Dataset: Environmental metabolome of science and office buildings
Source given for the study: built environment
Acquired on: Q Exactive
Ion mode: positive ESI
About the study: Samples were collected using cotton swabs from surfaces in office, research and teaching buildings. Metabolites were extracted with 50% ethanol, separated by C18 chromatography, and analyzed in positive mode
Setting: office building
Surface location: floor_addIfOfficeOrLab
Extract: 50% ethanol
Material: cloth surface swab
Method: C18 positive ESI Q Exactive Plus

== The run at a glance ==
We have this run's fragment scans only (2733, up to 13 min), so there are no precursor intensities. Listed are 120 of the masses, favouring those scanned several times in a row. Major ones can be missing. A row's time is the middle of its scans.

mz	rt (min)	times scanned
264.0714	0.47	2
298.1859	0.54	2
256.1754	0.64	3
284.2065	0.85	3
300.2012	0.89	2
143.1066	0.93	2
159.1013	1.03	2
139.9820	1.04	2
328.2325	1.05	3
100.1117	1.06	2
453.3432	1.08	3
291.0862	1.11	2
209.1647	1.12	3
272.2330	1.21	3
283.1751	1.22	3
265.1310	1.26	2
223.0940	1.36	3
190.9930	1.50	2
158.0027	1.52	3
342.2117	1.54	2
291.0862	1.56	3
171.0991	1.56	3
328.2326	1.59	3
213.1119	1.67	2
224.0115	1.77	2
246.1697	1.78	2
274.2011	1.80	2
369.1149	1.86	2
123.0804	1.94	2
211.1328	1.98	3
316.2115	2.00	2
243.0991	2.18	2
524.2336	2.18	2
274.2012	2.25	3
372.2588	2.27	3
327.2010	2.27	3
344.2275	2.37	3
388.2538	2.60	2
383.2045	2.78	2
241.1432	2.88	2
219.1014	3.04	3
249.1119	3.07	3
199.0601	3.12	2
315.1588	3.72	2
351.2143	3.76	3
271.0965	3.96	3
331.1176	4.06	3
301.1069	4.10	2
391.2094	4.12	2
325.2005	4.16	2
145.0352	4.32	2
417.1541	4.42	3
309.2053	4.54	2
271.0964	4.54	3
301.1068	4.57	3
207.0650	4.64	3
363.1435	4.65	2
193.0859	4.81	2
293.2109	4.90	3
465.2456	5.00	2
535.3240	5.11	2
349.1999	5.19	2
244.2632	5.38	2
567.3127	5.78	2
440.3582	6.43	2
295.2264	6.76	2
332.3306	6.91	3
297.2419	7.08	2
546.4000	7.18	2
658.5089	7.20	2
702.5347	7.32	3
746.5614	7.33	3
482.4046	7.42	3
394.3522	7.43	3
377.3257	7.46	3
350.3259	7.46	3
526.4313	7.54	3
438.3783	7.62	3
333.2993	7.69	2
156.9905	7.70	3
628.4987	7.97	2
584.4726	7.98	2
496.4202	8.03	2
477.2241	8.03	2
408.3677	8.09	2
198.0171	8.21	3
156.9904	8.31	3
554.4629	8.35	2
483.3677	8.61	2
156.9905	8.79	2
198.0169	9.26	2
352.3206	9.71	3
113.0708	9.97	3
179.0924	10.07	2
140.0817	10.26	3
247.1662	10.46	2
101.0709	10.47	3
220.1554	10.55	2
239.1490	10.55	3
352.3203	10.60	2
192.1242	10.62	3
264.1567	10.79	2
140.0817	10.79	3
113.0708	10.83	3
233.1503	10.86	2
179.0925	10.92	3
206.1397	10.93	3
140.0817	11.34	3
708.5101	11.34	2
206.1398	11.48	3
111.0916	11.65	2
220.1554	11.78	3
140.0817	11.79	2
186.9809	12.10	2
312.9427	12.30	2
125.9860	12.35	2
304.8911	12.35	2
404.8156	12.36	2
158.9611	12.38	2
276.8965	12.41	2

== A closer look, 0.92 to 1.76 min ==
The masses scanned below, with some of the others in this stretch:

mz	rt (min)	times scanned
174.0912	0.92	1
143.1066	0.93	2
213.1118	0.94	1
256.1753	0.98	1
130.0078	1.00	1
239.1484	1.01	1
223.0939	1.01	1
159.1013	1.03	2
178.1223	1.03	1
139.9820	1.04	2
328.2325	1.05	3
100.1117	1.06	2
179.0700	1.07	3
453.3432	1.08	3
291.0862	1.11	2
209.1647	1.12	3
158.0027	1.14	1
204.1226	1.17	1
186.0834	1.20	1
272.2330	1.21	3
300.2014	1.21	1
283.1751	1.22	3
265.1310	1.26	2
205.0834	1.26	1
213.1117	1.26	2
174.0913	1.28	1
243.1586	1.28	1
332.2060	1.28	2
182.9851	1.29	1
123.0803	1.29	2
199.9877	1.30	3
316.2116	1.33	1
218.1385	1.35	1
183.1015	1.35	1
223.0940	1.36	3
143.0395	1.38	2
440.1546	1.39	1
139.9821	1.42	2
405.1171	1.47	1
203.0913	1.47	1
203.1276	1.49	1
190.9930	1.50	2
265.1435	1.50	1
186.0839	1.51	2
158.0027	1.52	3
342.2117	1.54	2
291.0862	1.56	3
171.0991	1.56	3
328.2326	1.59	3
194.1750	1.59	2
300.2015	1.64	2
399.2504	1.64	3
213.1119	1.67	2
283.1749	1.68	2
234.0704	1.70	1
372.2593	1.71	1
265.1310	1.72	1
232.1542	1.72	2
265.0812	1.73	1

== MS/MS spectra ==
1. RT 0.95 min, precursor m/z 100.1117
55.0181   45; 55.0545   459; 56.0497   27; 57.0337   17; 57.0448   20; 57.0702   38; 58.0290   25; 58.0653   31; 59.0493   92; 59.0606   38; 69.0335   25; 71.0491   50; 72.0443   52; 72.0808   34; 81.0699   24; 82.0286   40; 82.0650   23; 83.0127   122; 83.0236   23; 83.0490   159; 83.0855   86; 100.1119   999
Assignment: Composition C6H14N+; not identified further. (p = 1.00).
Peaks: 55.0545: C4H7+ (C2H7N lost); 56.0497: C3H6N+ (C3H8 lost); 57.0702: C4H9+ (C2H5N lost); 58.0653: C3H8N+ (C3H6 lost); 72.0808: C4H10N+ (C2H4 lost); 83.0855: C6H11+ (NH3 lost); 100.1119: C6H14N+ precursor

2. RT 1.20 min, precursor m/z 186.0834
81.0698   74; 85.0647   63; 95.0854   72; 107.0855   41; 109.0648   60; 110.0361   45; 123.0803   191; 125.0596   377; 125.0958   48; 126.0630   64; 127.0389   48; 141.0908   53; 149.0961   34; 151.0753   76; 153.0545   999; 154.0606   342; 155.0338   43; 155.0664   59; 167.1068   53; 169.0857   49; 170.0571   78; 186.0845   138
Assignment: Fragments with one fitting formula: 123.0803 C8H11O+, 109.0648 C7H9O+.

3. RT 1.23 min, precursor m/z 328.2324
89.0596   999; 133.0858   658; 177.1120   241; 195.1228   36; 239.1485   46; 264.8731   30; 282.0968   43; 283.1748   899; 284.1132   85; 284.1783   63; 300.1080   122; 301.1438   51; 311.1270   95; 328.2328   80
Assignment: [M+NH4]+ of C14H30O7; best candidate, uncertain: CCOCCOCCOCCOCCOCCOCCO. (p = 0.61). Likely class: Organooxygen compounds.
Peaks: 89.0596: C4H9O2+; 133.0858: C6H13O3+; 177.1120: C8H17O4+; 239.1485: C10H23O6+ (C4H11NO lost); 283.1748: C12H27O7+ (C2H7N lost); 328.2328: C14H34NO7+ precursor
Candidates for C14H30O7 [M+NH4]+, with the chance of each: CCOCCOCCOCCOCCOCCOCCO, p=61%; something else, p=39%

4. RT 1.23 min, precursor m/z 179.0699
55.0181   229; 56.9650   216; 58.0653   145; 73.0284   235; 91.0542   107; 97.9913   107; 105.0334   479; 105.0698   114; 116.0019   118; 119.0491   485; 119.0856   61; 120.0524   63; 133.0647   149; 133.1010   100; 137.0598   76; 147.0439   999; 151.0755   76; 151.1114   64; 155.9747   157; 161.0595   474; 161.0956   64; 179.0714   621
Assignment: Ion C10H11O3+, likely [M+H]+ of C10H10O3; structure open. (p = 0.81).
Peaks: 55.0181: C3H3O+ (C7H8O2 lost); 73.0284: C3H5O2+ (C7H6O lost); 91.0542: C7H7+ (C3H4O3 lost); 105.0334: C7H5O+ (C3H6O2 lost); 105.0698: C8H9+ (C2H2O3 lost); 119.0491: C8H7O+ (C2H4O2 lost); 133.0647: C9H9O+ (CH2O2 lost); 137.0598: C8H9O2+ (C2H2O lost); 147.0439: C9H7O2+ (CH4O lost); 151.0755: C9H11O2+ (CO lost); 161.0595: C10H9O2+ (H2O lost); 179.0714: C10H11O3+ precursor

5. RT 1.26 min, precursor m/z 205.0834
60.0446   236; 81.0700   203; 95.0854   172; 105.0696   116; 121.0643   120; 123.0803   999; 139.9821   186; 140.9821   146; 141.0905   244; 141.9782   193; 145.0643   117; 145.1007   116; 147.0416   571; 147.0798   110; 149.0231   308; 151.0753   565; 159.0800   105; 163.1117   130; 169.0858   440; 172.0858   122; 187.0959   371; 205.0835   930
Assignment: Best ion formula, uncertain: C10H14NaO3+. (p = 0.59).
Peaks: 81.0700: C6H9+ (C4H5NaO3 lost); 95.0854: C7H11+ (C3H3NaO3 lost); 105.0696: C8H9+ (C2H5NaO3 lost); 121.0643: C8H9O+ (C2H5NaO2 lost); 123.0803: C8H11O+ (C2H3NaO2 lost); 141.0905: C8H13O2+ (C2HNaO lost); 145.0643: C10H9O+; 147.0416: C7H8NaO2+ (C3H6O lost); 147.0798: C10H11O+; 151.0753: C9H11O2+ (CH3NaO lost); 169.0858: C9H13O3+ (CHNa lost); 205.0835: C10H14NaO3+ precursor

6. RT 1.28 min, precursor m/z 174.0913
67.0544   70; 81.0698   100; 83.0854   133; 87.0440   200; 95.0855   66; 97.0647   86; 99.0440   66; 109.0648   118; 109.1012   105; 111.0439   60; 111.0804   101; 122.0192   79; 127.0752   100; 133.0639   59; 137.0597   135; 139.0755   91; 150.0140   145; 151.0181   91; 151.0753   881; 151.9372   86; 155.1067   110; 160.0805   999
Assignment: Best ion formula, uncertain: C11H12NO+. The call may need more than this one scan. Much of the strong signal is not assigned to this ion.

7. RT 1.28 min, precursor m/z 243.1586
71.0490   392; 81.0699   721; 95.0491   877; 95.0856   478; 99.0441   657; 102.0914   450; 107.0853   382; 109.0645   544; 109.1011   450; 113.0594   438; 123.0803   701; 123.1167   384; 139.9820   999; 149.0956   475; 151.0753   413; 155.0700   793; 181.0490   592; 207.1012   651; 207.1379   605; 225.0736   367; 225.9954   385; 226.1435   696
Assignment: Ion C13H23O4+, likely [M+H]+ of C13H22O4; structure open. (p = 0.87).
Peaks: 71.0490: C4H7O+ (C9H16O3 lost); 81.0699: C6H9+ (C7H14O4 lost); 95.0491: C6H7O+ (C7H16O3 lost); 95.0856: C7H11+ (C6H12O4 lost); 99.0441: C5H7O2+ (C8H16O2 lost); 107.0853: C8H11+ (C5H12O4 lost); 109.0645: C7H9O+ (C6H14O3 lost); 109.1011: C8H13+ (C5H10O4 lost); 113.0594: C6H9O2+ (C7H14O2 lost); 123.0803: C8H11O+ (C5H12O3 lost); 123.1167: C9H15+ (C4H8O4 lost); 149.0956: C10H13O+; 155.0700: C8H11O3+ (C5H12O lost); 207.1379: C13H19O2+ (2 H2O lost)

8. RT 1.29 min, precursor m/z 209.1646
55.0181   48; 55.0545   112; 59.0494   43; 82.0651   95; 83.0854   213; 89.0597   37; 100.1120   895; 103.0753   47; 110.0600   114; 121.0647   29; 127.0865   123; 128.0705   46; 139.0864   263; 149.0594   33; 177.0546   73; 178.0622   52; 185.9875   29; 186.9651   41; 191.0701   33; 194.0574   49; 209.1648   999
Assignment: Best ion formula, uncertain: C12H21N2O+. (p = 0.79).
Peaks: 55.0181: C3H3O+ (C9H18N2 lost); 55.0545: C4H7+ (C8H14N2O lost); 59.0494: C3H7O+ (C9H14N2 lost); 82.0651: C5H8N+ (C7H13NO lost); 83.0854: C6H11+ (C6H10N2O lost); 100.1120: C6H14N+ (C6H7NO lost); 110.0600: C6H8NO+ (C6H13N lost); 127.0865: C6H11N2O+ (C6H10 lost); 139.0864: C7H11N2O+ (C5H10 lost); 209.1648: C12H21N2O+ precursor

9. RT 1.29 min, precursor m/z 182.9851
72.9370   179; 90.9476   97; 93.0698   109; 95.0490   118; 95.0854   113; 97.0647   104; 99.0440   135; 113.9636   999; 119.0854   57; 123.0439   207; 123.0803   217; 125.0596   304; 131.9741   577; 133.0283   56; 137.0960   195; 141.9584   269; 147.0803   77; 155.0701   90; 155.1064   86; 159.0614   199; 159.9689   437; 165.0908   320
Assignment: Probably not a sample metabolite as such: iron adduct ion, FeC5H7N2O2+. (p = 0.93)

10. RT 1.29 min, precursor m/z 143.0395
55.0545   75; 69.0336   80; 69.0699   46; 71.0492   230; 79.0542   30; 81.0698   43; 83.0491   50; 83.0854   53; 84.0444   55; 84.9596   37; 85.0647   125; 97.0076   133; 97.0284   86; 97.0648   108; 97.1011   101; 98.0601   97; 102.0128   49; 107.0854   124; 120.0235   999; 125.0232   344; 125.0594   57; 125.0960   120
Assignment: Fragments with one fitting formula: 98.0601 C5H8NO+, 97.0648 C6H9O+, 84.0444 C4H6NO+, 83.0491 C5H7O+, 71.0492 C4H7O+, 69.0336 C4H5O+.

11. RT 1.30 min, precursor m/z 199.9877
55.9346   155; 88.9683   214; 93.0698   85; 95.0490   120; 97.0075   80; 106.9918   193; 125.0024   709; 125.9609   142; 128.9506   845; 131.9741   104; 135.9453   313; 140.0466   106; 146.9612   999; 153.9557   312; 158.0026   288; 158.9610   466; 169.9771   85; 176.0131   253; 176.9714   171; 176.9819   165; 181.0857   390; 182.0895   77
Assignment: Probably not a sample metabolite as such: iron adduct ion, FeC5H8N2O3+. (p = 0.95)

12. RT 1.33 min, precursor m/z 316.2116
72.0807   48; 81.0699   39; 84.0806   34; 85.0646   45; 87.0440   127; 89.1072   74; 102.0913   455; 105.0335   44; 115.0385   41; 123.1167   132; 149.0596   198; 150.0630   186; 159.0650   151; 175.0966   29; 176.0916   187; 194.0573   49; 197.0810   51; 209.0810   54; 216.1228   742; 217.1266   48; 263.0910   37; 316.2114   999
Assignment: Ion C16H30NO5+, likely [M+H]+ of C16H29NO5; structure open. (p = 0.83).
Peaks: 72.0807: C4H10N+; 81.0699: C6H9+; 84.0806: C5H10N+; 85.0646: C5H9O+; 87.0440: C4H7O2+; 102.0913: C5H12NO+; 105.0335: C7H5O+; 115.0385: C5H7O3+; 123.1167: C9H15+ (C7H15NO5 lost); 149.0596: C9H9O2+; 159.0650: C7H11O4+ (C9H19NO lost); 176.0916: C7H14NO4+ (C9H16O lost); 216.1228: C10H18NO4+ (C6H12O lost); 316.2114: C16H30NO5+ precursor
Candidates for C16H29NO5 [M+H]+, with the chance of each: COC(=O)CCC(=O)OCCN1C(C)(C)CC(O)CC1(C)C, p=38%; C=C(CC(=O)OC)OOCCN1C(C)(C)CC(O)CC1(C)C, p=15%; something else, p=47%

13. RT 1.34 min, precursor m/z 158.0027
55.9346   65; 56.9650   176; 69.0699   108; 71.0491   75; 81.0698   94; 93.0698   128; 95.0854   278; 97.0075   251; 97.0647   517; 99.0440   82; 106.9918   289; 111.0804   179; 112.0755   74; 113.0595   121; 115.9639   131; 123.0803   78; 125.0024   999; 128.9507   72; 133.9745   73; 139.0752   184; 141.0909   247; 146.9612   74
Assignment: No confident match or formula.

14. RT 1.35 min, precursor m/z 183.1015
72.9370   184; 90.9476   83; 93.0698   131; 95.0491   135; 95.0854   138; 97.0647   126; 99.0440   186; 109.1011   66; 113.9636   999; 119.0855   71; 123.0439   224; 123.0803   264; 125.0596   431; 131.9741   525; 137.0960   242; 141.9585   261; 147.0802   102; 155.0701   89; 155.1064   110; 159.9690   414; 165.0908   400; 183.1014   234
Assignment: Ion C10H15O3+, likely [M+H]+ of C10H14O3; structure open. (p = 0.81).
Peaks: 93.0698: C7H9+ (C3H6O3 lost); 95.0491: C6H7O+ (C4H8O2 lost); 95.0854: C7H11+ (C3H4O3 lost); 97.0647: C6H9O+ (C4H6O2 lost); 99.0440: C5H7O2+ (C5H8O lost); 109.1011: C8H13+ (C2H2O3 lost); 119.0855: C9H11+ (CH2O2 + H2O lost); 123.0439: C7H7O2+ (C3H8O lost); 123.0803: C8H11O+ (C2H4O2 lost); 125.0596: C7H9O2+ (C3H6O lost); 137.0960: C9H13O+ (CH2O2 lost); 147.0802: C10H11O+ (2 H2O lost); 155.0701: C8H11O3+ (C2H4 lost); 155.1064: C9H15O2+ (CO lost); 165.0908: C10H13O2+ (H2O lost); 183.1014: C10H15O3+ precursor

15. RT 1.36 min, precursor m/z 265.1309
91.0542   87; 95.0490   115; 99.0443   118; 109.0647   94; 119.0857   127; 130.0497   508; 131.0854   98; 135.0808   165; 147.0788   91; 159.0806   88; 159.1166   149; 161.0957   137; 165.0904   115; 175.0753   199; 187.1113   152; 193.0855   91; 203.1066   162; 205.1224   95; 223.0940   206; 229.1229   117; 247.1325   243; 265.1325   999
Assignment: Fragments with one fitting formula: 159.1166 C12H15+, 135.0808 C9H11O+, 131.0854 C10H11+, 130.0497 C5H8NO3+, 119.0857 C9H11+, 109.0647 C7H9O+, 99.0443 C5H7O2+, 95.0490 C6H7O+, 91.0542 C7H7+. Commonly read as 91.0542 (benzyl or tropylium), though other structures fit.

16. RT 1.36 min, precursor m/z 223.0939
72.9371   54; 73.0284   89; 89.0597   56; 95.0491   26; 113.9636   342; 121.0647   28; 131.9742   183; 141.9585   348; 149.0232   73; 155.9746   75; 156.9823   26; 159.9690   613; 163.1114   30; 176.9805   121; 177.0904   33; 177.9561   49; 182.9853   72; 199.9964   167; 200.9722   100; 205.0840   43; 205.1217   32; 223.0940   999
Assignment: Composition C10H16NaO4+; not identified further. Another ion of the same compound would help confirm this. Much of the strong signal is not assigned to this ion.

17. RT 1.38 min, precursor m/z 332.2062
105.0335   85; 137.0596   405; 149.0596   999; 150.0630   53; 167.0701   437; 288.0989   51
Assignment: Ion C16H30NO6+, likely [M+NH4]+ of C16H26O6; structure open. This scan alone may not settle the call. (p = 0.71).
Peaks: 105.0335: C7H5O+; 137.0596: C8H9O2+; 149.0596: C9H9O2+; 167.0701: C9H11O3+

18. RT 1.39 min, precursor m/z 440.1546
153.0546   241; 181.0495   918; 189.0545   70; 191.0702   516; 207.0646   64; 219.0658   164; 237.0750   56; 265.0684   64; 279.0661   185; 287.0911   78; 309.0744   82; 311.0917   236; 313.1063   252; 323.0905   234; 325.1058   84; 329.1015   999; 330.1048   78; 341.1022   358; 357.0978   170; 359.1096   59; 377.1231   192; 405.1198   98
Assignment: [M+NH4]+ of C20H22O10; a weak lead is Plicatic acid, COc1cc2c(cc1O)C(c1cc(O)c(O)c(OC)c1)C(O)(C(=O)O)C(O)(CO)C2 or something close to it. (p = 0.50).
Peaks: 153.0546: C8H9O3+; 181.0495: C9H9O4+; 189.0545: C11H9O3+; 191.0702: C11H11O3+; 207.0646: C11H11O4+; 219.0658: C12H11O4+; 237.0750: C12H13O5+; 287.0911: C16H15O5+ (C4H11NO5 lost); 309.0744: C18H13O5+; 311.0917: C18H15O5+; 313.1063: C18H17O5+; 323.0905: C19H15O5+; 325.1058: C19H17O5+; 329.1015: C18H17O6+; 341.1022: C19H17O6+; 357.0978: C19H17O7+; 377.1231: C19H21O8+ (CH5NO2 lost)
Candidates for C20H22O10 [M+NH4]+, with the chance of each: Plicatic acid, COc1cc2c(cc1O)C(c1cc(O)c(O)c(OC)c1)C(O)(C(=O)O)C(O)(CO)C2, p=18%; COc1cc2c(cc1O)C(c1cc(O)c(O)c(OC)c1)C(O)(C(=O)O)C(CO)C2O, p=11%; something else, p=71%

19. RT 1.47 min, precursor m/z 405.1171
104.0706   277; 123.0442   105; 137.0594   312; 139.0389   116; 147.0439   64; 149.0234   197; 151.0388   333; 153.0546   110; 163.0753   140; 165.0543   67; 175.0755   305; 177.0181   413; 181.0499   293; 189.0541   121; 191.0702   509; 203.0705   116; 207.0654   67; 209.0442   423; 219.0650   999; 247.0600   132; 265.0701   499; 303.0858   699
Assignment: Appears at about the same time as scan 18, and together they fit one molecule, C20H22O10, as [M+NH4]+ there and [M+H-H2O]+ here. The ion is then C20H21O9+.
Peaks: 123.0442: C7H7O2+; 137.0594: C8H9O2+; 139.0389: C7H7O3+; 147.0439: C9H7O2+; 149.0234: C8H5O3+; 151.0388: C8H7O3+; 153.0546: C8H9O3+; 163.0753: C10H11O2+; 165.0543: C9H9O3+; 175.0755: C11H11O2+; 177.0181: C9H5O4+; 181.0499: C9H9O4+; 189.0541: C11H9O3+; 191.0702: C11H11O3+; 203.0705: C12H11O3+; 207.0654: C11H11O4+ (C9H10O5 lost); 209.0442: C10H9O5+ (C10H12O4 lost); 219.0650: C12H11O4+ (C8H10O5 lost); 247.0600: C13H11O5+ (C7H10O4 lost); 265.0701: C13H13O6+ (C7H8O3 lost); 303.0858: C16H15O6+ (C4H6O3 lost)

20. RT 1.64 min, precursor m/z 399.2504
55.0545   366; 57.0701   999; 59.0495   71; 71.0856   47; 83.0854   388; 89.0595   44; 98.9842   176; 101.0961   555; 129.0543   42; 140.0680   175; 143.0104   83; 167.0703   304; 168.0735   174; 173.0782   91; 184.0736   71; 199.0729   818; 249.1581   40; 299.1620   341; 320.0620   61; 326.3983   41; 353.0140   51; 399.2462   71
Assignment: Composition C18H40O7P+; not identified further. (p = 1.00). Likely class: Organic phosphoric acids and derivatives.
Peaks: 55.0545: C4H7+; 57.0701: C4H9+; 59.0495: C3H7O+; 71.0856: C5H11+; 83.0854: C6H11+; 89.0595: C4H9O2+; 98.9842: H4O4P+; 101.0961: C6H13O+; 129.0543: C6H9O3+; 143.0104: C2H8O5P+; 167.0703: C9H11O3+; 199.0729: C6H16O5P+; 299.1620: C12H28O6P+ (C6H12O lost); 399.2462: C18H40O7P+ precursor

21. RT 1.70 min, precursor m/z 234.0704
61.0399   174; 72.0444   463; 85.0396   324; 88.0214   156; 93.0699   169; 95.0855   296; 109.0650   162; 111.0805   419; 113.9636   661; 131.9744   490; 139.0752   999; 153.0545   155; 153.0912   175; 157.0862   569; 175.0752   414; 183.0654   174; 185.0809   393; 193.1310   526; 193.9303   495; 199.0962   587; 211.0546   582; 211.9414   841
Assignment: Fragments with one fitting formula: 93.0699 C7H9+, 85.0396 C3H5N2O+, 72.0444 C3H6NO+.

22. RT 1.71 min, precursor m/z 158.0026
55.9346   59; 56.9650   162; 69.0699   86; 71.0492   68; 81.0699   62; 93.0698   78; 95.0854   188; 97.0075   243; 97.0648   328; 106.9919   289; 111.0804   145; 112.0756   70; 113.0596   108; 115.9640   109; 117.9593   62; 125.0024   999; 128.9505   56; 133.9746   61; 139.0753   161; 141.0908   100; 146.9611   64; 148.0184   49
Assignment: No annotation.

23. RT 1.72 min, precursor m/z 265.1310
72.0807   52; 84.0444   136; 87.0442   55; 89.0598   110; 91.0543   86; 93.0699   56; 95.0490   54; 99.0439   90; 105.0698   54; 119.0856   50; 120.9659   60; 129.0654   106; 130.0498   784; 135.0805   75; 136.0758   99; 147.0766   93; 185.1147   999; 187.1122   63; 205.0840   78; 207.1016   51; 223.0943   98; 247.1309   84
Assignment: Fragments with one fitting formula: 147.0766 C5H11N2O3+, 136.0758 C8H10NO+, 135.0805 C9H11O+, 130.0498 C5H8NO3+, 129.0654 C5H9N2O2+, 119.0856 C9H11+, 105.0698 C8H9+, 99.0439 C5H7O2+, 95.0490 C6H7O+, 93.0699 C7H9+, 91.0543 C7H7+, 89.0598 C4H9O2+, 87.0442 C4H7O2+, 84.0444 C4H6NO+, 72.0807 C4H10N+.

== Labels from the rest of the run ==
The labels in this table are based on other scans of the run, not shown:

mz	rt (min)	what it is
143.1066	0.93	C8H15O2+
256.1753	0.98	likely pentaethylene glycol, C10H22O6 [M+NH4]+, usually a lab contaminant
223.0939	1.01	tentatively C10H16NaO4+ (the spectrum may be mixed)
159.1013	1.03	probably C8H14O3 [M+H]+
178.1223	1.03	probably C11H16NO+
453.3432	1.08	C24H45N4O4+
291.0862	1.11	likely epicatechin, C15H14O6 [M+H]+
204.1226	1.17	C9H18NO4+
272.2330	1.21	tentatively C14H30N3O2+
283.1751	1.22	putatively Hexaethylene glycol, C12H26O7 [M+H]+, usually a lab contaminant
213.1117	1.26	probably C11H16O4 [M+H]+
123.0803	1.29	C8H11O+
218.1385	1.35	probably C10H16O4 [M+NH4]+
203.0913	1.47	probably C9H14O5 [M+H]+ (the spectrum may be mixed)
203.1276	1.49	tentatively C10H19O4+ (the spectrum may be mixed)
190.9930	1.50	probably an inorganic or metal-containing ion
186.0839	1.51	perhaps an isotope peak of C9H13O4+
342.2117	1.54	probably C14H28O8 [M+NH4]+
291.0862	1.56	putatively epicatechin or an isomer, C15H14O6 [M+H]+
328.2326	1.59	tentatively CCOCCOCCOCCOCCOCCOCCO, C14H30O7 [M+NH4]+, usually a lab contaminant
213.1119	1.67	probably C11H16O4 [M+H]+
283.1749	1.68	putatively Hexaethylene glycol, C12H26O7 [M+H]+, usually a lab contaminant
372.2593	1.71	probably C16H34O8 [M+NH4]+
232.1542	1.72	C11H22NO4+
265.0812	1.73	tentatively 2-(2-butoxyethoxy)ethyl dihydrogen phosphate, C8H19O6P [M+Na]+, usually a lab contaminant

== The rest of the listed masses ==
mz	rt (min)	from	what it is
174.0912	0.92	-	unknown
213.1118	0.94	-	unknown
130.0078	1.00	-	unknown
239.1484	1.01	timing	probably [M+H]+ of the molecule that gives 256.1753 (likely pentaethylene glycol), usually a lab contaminant
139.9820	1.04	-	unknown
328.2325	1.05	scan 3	tentatively CCOCCOCCOCCOCCOCCOCCO, C14H30O7 [M+NH4]+, usually a lab contaminant
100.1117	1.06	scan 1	C6H14N+
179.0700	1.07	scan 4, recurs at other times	probably C10H10O3 [M+H]+ (perhaps background, or a peak's tail)
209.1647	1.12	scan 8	tentatively C12H21N2O+
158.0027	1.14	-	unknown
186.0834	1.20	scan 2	unknown
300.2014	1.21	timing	probably [M+NH4]+ of the molecule that gives 283.1751 (putatively Hexaethylene glycol), usually a lab contaminant
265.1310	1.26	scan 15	unknown
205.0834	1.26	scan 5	tentatively C10H14NaO3+
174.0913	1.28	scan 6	tentatively C11H12NO+ (the spectrum may be mixed)
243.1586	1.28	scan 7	probably C13H22O4 [M+H]+
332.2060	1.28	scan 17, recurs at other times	probably C16H26O6 [M+NH4]+ (perhaps background, or a peak's tail)
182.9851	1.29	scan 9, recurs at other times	probably an iron adduct ion (perhaps background, or a peak's tail)
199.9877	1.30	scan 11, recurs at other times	probably an iron adduct ion (perhaps background, or a peak's tail)
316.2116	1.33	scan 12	probably C16H29NO5 [M+H]+
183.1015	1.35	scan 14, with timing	probably [M+H-H2O]+ of the molecule that gives 218.1385 (C10H16O4)
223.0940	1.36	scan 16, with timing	probably [M+Na]+ of the molecule that gives 218.1385 (C10H16O4)
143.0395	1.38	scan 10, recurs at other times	unknown (perhaps background, or a peak's tail)
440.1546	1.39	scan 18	tentatively Plicatic acid or an isomer, C20H22O10 [M+NH4]+
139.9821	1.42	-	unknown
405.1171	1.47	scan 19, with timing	probably [M+H-H2O]+ of the molecule that gives 440.1546 (tentatively Plicatic acid or an isomer)
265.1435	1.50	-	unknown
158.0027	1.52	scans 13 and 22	unknown
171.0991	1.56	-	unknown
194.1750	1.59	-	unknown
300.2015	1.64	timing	probably [M+NH4]+ of the molecule that gives 283.1749 (putatively Hexaethylene glycol), usually a lab contaminant
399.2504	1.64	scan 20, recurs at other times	C18H40O7P+ (perhaps background, or a peak's tail)
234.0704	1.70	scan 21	unknown
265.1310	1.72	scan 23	unknown

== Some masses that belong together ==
- At 0.98 min, 2 masses probably come from one molecule, likely pentaethylene glycol (C10H22O6), usually a lab contaminant: 256.1753 [M+NH4]+ and 239.1484 [M+H]+.
- At 1.22 min, 2 masses probably come from one molecule, putatively Hexaethylene glycol (C12H26O7), usually a lab contaminant: 283.1751 [M+H]+ and 300.2014 [M+NH4]+.
- At 1.35 min, 3 masses probably come from one molecule, C10H16O4: 218.1385 [M+NH4]+, 223.0940 [M+Na]+ and 183.1015 [M+H-H2O]+.
- At 1.39 min, 2 masses probably come from one molecule, tentatively Plicatic acid or an isomer (C20H22O10): 440.1546 [M+NH4]+ and 405.1171 [M+H-H2O]+.
- At 1.68 min, 2 masses probably come from one molecule, putatively Hexaethylene glycol (C12H26O7), usually a lab contaminant: 283.1749 [M+H]+ and 300.2015 [M+NH4]+.